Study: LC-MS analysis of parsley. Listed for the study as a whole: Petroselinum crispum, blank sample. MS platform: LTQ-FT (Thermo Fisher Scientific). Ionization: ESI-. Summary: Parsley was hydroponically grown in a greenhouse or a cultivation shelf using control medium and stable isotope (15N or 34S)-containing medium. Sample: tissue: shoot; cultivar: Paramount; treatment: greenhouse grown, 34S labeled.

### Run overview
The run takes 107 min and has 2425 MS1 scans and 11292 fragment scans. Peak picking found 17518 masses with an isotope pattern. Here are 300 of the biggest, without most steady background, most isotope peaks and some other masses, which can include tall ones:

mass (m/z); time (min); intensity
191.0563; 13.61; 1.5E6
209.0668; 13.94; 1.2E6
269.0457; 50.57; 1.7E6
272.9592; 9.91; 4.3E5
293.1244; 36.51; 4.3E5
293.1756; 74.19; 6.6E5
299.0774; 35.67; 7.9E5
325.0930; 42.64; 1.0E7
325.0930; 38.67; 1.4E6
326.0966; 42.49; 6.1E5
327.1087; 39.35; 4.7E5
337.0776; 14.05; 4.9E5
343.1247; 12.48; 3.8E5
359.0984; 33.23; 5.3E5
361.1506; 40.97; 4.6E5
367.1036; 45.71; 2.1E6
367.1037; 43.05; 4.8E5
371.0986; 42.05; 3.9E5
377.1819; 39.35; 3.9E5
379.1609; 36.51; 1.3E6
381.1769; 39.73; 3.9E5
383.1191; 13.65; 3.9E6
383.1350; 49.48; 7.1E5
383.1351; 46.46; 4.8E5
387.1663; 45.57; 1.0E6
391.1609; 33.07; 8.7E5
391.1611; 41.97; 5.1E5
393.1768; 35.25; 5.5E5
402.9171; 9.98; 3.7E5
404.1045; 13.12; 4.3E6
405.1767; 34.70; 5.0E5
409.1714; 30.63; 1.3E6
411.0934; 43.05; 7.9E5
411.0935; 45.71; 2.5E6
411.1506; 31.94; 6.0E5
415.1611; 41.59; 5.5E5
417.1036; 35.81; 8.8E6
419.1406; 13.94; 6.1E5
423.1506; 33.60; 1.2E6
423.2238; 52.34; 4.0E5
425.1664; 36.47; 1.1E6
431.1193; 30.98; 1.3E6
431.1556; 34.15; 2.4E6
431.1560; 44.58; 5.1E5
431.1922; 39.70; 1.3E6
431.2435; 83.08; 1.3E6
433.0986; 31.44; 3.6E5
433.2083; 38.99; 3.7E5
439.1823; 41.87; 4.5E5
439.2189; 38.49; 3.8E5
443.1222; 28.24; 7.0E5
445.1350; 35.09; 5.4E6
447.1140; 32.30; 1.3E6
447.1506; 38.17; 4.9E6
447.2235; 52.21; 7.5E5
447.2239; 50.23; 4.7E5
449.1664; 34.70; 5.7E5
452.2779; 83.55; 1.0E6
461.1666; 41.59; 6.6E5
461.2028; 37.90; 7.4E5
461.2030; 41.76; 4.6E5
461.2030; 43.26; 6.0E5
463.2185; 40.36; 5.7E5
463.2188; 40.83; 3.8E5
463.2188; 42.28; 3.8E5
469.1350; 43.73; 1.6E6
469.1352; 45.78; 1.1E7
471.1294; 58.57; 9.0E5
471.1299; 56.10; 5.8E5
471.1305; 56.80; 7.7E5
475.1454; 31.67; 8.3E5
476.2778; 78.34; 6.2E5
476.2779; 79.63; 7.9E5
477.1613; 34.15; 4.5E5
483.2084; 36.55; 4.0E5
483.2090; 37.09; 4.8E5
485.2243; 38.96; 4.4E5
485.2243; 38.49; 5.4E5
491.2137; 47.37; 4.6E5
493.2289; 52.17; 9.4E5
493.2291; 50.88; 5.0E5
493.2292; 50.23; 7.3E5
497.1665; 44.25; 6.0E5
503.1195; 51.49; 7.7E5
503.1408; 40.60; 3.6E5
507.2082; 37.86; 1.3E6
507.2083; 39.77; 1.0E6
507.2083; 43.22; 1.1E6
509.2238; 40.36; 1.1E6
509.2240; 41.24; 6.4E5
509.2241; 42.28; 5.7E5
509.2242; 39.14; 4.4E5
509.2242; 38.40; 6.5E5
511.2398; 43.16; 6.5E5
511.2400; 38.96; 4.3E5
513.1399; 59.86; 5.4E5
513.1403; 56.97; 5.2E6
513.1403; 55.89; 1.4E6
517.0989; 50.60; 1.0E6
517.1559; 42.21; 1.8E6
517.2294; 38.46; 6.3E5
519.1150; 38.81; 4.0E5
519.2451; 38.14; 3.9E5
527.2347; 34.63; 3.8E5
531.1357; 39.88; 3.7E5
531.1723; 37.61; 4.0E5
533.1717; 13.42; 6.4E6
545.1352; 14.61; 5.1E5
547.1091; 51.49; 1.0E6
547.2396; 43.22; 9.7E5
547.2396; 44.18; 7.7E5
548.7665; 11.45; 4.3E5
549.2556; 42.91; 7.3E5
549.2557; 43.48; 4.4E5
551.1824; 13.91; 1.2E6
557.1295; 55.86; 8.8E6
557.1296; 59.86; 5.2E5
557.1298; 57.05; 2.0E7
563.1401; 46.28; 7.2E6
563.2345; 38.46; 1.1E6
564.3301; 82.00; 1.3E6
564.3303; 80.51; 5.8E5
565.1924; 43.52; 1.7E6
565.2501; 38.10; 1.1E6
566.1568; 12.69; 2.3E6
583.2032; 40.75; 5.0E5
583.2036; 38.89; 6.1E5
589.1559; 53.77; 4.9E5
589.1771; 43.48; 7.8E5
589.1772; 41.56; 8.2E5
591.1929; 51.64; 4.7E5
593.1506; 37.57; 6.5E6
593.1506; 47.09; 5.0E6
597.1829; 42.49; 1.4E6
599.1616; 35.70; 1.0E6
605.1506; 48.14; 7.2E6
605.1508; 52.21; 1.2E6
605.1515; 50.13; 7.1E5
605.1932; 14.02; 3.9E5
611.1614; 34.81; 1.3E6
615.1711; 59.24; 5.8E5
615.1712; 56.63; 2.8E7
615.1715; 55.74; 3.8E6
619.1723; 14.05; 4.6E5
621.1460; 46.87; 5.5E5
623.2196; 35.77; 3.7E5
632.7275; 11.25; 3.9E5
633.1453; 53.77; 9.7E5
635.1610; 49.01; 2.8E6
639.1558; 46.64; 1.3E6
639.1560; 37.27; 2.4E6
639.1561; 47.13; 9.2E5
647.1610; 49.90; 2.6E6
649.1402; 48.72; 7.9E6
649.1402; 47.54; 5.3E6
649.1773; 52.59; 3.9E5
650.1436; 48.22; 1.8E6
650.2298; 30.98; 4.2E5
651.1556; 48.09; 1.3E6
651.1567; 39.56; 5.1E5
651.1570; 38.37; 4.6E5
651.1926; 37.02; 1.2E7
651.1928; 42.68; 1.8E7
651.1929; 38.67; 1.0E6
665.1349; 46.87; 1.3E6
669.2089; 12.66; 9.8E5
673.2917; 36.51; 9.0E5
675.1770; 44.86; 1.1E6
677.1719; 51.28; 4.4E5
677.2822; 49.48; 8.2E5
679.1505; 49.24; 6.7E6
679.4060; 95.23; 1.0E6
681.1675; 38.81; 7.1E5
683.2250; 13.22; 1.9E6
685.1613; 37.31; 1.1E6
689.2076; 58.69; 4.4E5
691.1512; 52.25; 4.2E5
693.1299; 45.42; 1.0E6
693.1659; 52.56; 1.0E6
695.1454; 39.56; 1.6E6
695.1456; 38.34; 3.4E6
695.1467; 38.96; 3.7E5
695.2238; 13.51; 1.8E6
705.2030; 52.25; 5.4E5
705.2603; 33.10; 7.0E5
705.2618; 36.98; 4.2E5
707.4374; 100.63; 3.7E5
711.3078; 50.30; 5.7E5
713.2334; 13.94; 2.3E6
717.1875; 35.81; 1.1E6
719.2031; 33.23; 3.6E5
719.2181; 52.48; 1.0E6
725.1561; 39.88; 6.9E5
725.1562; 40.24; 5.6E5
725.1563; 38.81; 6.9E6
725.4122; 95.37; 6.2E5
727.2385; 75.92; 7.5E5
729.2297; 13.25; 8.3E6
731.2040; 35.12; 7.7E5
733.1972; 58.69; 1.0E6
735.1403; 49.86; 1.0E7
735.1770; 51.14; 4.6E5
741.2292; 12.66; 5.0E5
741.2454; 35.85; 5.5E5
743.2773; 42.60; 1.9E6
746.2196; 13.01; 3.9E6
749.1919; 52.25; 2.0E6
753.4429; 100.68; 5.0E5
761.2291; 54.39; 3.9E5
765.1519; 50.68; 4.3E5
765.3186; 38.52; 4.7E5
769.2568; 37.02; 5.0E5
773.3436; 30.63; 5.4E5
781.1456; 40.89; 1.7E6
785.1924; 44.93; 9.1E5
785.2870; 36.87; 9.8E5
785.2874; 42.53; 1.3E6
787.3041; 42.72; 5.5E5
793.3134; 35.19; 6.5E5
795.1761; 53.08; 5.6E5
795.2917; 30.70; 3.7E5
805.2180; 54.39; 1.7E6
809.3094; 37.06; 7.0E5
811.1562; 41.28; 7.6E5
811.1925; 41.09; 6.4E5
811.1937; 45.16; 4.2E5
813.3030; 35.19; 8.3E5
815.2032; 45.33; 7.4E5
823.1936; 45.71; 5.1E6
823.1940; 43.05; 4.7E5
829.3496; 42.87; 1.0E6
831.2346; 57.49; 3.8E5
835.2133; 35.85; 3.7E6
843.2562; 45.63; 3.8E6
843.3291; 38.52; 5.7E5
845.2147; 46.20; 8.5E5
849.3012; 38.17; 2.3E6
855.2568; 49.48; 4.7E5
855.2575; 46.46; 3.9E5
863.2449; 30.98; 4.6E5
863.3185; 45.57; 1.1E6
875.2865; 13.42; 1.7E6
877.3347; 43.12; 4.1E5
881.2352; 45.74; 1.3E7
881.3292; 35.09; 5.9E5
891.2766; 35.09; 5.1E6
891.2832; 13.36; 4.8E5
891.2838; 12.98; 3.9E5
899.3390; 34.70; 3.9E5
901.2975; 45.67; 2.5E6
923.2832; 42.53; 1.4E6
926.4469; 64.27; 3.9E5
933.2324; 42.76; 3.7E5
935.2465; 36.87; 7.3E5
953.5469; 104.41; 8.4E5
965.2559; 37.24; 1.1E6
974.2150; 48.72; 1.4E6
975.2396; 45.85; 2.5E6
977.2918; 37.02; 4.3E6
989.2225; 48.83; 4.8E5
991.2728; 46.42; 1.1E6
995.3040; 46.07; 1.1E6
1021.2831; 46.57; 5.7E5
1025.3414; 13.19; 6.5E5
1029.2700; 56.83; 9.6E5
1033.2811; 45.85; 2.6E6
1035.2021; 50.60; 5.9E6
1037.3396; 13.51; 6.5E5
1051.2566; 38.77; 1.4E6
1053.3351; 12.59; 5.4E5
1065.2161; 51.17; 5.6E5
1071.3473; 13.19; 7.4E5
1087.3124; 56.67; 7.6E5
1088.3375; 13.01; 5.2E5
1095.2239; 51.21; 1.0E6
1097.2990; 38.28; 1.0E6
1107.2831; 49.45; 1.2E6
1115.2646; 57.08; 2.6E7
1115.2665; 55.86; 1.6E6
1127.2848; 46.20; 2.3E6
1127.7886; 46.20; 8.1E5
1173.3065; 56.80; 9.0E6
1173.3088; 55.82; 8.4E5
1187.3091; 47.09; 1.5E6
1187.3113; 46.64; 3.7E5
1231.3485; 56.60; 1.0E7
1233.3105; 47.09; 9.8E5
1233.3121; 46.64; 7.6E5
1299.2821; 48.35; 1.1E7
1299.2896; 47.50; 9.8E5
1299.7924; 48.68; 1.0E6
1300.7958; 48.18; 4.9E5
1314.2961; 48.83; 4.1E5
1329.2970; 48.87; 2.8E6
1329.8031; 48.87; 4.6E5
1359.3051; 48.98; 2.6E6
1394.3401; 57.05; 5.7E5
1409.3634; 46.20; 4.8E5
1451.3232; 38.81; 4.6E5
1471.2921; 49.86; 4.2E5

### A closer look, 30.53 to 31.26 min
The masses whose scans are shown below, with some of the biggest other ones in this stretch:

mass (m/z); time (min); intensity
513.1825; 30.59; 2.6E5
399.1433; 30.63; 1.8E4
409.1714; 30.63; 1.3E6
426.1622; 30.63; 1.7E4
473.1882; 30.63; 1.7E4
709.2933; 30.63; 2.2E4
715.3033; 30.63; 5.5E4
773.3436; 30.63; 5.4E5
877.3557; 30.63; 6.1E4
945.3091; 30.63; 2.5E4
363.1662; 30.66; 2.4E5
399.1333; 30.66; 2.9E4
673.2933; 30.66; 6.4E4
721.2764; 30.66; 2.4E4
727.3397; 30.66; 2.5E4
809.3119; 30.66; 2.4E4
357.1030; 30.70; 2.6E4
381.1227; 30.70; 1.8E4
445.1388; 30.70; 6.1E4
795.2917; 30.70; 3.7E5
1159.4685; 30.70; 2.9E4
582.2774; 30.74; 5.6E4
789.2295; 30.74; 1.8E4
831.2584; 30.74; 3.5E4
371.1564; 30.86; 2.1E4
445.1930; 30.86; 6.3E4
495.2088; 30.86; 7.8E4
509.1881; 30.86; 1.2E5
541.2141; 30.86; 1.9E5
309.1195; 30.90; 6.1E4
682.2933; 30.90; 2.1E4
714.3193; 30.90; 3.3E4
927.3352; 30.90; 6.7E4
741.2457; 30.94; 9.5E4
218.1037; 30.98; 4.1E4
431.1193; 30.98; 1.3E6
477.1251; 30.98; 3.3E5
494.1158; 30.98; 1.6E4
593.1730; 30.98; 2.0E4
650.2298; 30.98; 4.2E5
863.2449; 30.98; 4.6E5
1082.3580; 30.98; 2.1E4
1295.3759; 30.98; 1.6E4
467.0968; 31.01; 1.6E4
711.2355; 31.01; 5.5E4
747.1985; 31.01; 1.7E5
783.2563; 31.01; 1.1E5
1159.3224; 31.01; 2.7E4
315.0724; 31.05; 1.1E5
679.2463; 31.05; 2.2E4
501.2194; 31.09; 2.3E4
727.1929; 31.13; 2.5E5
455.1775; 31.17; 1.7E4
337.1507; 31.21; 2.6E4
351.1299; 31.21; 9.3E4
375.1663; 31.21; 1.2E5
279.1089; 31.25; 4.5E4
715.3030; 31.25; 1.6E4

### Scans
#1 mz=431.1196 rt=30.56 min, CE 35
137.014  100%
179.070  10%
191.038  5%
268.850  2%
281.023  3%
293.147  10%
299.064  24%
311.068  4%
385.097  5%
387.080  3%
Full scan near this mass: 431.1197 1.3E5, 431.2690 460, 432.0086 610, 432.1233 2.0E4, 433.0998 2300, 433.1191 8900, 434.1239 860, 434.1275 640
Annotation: Composition C18H23O12-; not identified further. This scan alone may not settle the call. Some main peaks are unassigned, so the spectrum may be mixed.

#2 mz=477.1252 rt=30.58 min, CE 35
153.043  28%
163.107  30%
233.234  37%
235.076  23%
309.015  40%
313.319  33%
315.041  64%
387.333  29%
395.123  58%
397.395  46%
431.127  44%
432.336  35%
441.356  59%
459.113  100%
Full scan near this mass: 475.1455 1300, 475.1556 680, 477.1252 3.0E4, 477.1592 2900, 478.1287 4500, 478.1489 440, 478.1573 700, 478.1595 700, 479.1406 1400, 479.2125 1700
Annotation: Comes out with scan 1, and together they fit one molecule, C18H24O12, as [M-H]- there and [M+HCOO]- here. So this ion is probably C19H25O14-.

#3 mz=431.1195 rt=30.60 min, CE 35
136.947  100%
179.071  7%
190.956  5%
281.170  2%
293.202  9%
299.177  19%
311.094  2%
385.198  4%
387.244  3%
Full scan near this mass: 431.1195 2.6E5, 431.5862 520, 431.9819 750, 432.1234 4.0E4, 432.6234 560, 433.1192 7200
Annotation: Composition C18H23O12-; not identified further. This scan alone may not settle the call. Some main peaks are unassigned, so the spectrum may be mixed.

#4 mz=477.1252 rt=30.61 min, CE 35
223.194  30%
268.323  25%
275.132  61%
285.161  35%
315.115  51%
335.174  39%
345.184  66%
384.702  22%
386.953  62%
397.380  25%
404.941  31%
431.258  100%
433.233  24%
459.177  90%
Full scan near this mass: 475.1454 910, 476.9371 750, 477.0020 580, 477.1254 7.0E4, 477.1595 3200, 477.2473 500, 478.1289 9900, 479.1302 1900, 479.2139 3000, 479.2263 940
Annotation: Appears at about the same time as scan 1, and the two masses fit one molecule, C18H24O12, as [M-H]- there and [M+HCOO]- here. The ion is then C19H25O14-.

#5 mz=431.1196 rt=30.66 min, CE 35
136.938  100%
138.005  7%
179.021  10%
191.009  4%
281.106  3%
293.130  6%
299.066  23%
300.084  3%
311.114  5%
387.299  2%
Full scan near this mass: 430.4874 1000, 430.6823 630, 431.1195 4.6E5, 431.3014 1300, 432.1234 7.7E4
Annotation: Composition C18H23O12-; not identified further. This scan alone may not settle the call. Some main peaks are unassigned, so the spectrum may be mixed.

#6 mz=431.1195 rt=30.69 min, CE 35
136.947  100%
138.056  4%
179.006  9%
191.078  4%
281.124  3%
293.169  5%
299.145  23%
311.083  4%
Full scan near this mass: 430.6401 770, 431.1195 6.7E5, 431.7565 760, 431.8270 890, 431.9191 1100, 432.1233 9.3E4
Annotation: Composition C18H23O12-; not identified further. This scan alone may not settle the call. Some main peaks are unassigned, so the spectrum may be mixed.

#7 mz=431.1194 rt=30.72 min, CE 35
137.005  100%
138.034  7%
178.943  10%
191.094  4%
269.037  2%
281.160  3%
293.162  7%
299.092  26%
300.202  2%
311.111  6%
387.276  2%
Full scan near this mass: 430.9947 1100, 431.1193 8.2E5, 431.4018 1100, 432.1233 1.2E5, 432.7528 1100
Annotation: Composition C18H23O12-; not identified further. This scan alone may not settle the call. Some main peaks are unassigned, so the spectrum may be mixed.

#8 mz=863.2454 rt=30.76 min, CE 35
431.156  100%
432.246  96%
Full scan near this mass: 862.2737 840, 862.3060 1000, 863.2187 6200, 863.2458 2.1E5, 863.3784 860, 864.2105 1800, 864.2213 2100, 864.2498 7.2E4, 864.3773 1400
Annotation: Tentative composition C36H47O24-. This ion alone may not settle the call.
Fragment ions:
  431.156 C19H27O11-
  432.246 C32H32O-•

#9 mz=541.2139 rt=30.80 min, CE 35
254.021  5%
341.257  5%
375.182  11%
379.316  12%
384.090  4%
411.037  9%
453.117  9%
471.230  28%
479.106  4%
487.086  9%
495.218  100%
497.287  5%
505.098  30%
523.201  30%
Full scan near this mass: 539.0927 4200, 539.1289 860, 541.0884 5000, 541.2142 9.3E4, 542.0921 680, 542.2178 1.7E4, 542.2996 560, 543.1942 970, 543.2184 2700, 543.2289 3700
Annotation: Tentative composition C22H37O15-. This scan alone may not settle the call. Some main peaks are unassigned, so the spectrum may be mixed.

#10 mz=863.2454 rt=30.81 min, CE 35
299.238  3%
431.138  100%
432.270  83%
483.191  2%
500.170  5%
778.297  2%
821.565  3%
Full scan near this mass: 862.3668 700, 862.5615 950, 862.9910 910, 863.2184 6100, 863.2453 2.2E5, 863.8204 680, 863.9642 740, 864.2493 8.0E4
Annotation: Composition C36H47O24-; not identified further. This ion alone may not settle the call.

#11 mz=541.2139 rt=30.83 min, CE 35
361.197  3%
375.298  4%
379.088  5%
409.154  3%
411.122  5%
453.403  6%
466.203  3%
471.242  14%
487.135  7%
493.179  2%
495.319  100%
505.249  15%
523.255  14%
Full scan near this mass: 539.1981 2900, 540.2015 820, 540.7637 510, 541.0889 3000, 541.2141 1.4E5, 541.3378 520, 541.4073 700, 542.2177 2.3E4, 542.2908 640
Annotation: Tentative composition C22H37O15-. This scan alone may not settle the call. Some main peaks are unassigned, so the spectrum may be mixed.

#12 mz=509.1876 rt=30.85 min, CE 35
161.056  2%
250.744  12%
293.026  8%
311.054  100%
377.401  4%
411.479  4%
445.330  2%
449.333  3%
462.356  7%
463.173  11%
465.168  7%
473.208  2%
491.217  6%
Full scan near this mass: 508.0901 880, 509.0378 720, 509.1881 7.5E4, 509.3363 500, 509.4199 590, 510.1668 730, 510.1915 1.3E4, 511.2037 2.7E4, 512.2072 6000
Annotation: Tentative composition C21H33O14-. This scan alone may not settle the call. Some main peaks are unassigned, so the spectrum may be mixed.

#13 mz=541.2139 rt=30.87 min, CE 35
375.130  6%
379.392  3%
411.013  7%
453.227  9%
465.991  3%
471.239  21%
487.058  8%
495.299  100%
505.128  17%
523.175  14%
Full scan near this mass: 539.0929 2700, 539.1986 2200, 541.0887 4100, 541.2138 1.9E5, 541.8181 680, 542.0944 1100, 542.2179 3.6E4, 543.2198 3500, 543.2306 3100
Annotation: Tentative composition C22H37O15-. This scan alone may not settle the call. Some main peaks are unassigned, so the spectrum may be mixed.

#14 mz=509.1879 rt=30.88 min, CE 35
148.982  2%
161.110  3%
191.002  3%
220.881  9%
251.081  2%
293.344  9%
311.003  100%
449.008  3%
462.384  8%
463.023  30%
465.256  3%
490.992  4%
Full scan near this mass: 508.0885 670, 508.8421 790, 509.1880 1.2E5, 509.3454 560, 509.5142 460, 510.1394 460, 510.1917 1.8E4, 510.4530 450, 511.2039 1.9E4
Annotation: Tentative composition C21H33O14-. This scan alone may not settle the call. Some main peaks are unassigned, so the spectrum may be mixed.

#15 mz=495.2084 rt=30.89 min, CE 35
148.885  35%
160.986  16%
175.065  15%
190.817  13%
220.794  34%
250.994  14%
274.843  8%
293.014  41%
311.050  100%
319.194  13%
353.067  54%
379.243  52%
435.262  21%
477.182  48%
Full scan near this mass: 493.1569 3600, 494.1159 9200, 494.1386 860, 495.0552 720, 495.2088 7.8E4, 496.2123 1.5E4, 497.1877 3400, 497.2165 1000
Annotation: Tentative composition C21H35O13-. This ion alone may not settle the call. Some main peaks are unassigned, so the spectrum may be mixed.

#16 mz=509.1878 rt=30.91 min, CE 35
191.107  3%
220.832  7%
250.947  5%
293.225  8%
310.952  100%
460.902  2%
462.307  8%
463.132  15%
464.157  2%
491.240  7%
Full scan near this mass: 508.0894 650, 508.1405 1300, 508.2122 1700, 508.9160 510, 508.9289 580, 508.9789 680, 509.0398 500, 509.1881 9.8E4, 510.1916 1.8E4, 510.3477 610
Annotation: Tentative composition C21H33O14-. This scan alone may not settle the call.

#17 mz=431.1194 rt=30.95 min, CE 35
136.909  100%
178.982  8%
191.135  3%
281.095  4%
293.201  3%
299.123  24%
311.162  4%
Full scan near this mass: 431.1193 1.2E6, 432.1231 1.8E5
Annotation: Composition C18H23O12-; not identified further. This scan alone may not settle the call. Some main peaks are unassigned, so the spectrum may be mixed.

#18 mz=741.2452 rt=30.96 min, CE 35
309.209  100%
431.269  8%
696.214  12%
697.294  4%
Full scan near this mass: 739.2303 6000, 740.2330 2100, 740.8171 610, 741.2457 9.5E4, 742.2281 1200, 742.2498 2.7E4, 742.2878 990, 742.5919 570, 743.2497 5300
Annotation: Ranked ion formulas (unconfirmed): C24H46N4O20P- 0.28. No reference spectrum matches.

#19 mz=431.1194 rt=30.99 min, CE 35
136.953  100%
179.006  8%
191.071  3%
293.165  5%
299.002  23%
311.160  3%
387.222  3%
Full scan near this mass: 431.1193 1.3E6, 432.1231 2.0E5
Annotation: Composition C18H23O12-; not identified further. This scan alone may not settle the call. Some main peaks are unassigned, so the spectrum may be mixed.

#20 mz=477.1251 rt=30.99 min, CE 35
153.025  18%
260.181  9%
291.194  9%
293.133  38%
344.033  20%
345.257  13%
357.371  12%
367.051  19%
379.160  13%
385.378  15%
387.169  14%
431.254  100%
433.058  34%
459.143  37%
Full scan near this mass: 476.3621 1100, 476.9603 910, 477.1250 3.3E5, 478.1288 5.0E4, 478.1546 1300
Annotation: This mass peaks at the same time as that of scan 1, and together they fit one molecule, C18H24O12, as [M-H]- there and [M+HCOO]- here. That would make the ion C19H25O14-.

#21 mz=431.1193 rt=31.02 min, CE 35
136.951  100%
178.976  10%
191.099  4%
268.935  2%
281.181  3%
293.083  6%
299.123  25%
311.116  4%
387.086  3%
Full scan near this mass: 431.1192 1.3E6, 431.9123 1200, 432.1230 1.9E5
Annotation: Composition C18H23O12-; not identified further. This scan alone may not settle the call. Some main peaks are unassigned, so the spectrum may be mixed.

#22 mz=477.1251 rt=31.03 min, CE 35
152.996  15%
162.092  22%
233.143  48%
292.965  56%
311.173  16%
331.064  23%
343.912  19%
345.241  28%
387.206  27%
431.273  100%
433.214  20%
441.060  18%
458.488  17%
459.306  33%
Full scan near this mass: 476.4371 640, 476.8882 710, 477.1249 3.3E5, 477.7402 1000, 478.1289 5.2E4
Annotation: This mass peaks at the same time as that of scan 1, and together they fit one molecule, C18H24O12, as [M-H]- there and [M+HCOO]- here. The ion is then C19H25O14-.

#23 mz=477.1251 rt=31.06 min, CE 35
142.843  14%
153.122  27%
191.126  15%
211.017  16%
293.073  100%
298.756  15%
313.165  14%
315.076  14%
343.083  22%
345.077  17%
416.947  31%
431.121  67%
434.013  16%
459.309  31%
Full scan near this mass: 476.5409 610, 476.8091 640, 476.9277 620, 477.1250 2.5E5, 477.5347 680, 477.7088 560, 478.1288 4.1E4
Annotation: This mass peaks at the same time as that of scan 1, and the two masses fit one molecule, C18H24O12, as [M-H]- there and [M+HCOO]- here. So this ion is probably C19H25O14-.

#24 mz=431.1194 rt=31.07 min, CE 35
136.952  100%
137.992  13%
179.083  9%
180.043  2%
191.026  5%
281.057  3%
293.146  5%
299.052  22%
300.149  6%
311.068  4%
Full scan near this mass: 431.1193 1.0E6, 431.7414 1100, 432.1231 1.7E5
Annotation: Composition C18H23O12-; not identified further. This scan alone may not settle the call. Some main peaks are unassigned, so the spectrum may be mixed.

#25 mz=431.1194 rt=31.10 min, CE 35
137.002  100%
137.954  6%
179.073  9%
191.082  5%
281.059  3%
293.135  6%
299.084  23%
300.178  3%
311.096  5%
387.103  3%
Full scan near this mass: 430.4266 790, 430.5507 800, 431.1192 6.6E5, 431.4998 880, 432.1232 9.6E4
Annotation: Composition C18H23O12-; not identified further. This scan alone may not settle the call. Some main peaks are unassigned, so the spectrum may be mixed.

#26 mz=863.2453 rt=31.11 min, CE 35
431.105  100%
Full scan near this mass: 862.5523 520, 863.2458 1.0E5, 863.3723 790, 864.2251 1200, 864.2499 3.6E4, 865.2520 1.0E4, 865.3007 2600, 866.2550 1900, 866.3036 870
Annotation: C36H47O24-; most likely C18H24O12 as [2M-H]-. No structure assigned. This ion alone may not settle the call.
Fragment ions:
  431.105 C14H23O15-

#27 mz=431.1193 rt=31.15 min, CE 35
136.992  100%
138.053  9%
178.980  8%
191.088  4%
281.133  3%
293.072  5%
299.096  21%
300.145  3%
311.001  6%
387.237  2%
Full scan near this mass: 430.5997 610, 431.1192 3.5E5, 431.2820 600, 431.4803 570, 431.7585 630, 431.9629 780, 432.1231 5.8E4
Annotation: Composition C18H23O12-; not identified further. This scan alone may not settle the call. Some main peaks are unassigned, so the spectrum may be mixed.

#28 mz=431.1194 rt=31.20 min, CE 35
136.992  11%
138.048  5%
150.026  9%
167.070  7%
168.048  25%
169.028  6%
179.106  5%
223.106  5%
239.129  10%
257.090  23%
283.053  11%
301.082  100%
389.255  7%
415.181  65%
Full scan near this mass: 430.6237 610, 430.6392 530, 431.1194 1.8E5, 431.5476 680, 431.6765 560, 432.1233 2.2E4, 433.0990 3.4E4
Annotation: Composition C18H23O12-; not identified further. This scan alone may not settle the call. Some main peaks are unassigned, so the spectrum may be mixed.

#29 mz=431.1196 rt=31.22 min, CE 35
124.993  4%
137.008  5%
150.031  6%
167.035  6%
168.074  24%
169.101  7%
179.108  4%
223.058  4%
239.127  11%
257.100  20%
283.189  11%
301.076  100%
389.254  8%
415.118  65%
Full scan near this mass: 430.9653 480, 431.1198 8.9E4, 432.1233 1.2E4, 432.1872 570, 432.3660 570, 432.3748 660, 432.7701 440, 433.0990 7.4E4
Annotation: Composition C18H23O12-; not identified further. This scan alone may not settle the call. Some main peaks are unassigned, so the spectrum may be mixed.

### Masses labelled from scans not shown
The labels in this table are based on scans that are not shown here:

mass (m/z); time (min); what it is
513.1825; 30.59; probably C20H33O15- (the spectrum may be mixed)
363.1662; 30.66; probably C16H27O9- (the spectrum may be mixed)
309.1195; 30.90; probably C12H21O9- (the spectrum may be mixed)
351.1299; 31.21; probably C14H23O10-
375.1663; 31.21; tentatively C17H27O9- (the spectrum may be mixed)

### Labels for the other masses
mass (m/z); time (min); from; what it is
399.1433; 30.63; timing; probably [M+Cl]- of the molecule that gives 363.1662 (C16H28O9)
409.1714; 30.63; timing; probably [M+HCOO]- of the molecule that gives 363.1662 (C16H28O9)
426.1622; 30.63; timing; probably [M+NO3]- of the molecule that gives 363.1662 (C16H28O9)
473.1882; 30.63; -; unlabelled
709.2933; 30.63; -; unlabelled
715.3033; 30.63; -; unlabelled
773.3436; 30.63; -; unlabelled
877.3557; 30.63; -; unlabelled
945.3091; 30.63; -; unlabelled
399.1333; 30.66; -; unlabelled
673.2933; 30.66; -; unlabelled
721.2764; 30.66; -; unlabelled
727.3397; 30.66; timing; probably [2M-H]- of the molecule that gives 363.1662 (C16H28O9)
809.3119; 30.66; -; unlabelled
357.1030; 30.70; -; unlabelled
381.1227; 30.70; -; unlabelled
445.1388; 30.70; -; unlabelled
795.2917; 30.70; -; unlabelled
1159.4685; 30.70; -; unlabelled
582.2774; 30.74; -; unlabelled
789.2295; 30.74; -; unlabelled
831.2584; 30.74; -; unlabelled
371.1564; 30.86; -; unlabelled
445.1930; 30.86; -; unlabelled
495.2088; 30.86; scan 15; tentatively C21H35O13- (the spectrum may be mixed)
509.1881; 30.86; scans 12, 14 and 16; tentatively C21H33O14- (the spectrum may be mixed)
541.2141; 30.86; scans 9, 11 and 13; tentatively C22H37O15- (the spectrum may be mixed)
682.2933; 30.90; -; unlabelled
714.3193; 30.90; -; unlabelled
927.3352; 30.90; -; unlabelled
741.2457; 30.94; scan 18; unlabelled
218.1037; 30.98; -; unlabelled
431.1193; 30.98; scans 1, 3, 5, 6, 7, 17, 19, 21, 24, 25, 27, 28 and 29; probably C18H23O12- (the spectrum may be mixed), which with 477.1251, 467.0968 and 494.1158 fits [M-H]- of C18H24O12
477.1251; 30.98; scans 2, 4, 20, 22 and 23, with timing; probably [M+HCOO]- of the molecule that gives 431.1193 (C18H24O12)
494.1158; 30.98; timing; probably [M+NO3]- of the molecule that gives 431.1193 (C18H24O12)
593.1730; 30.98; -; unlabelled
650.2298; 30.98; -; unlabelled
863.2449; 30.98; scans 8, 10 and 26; probably C18H24O12 [2M-H]-
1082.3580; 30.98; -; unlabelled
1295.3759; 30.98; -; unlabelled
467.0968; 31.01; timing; probably [M+Cl]- of the molecule that gives 431.1193 (C18H24O12)
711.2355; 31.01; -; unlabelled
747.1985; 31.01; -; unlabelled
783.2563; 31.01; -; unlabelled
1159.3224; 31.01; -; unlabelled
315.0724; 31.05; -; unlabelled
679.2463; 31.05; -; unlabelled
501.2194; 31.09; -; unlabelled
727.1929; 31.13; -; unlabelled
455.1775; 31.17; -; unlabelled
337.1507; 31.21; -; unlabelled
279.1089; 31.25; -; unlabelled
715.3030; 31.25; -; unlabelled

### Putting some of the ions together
- At 30.66 min, 5 masses probably come from one molecule, C16H28O9: 363.1662 [M-H]-, 409.1714 [M+HCOO]-, 399.1433 [M+Cl]-, 426.1622 [M+NO3]- and 727.3397 [2M-H]-.
- At 30.98 min, 4 masses probably come from one molecule, C18H24O12: 431.1193 [M-H]-, 477.1251 [M+HCOO]-, 467.0968 [M+Cl]- and 494.1158 [M+NO3]-.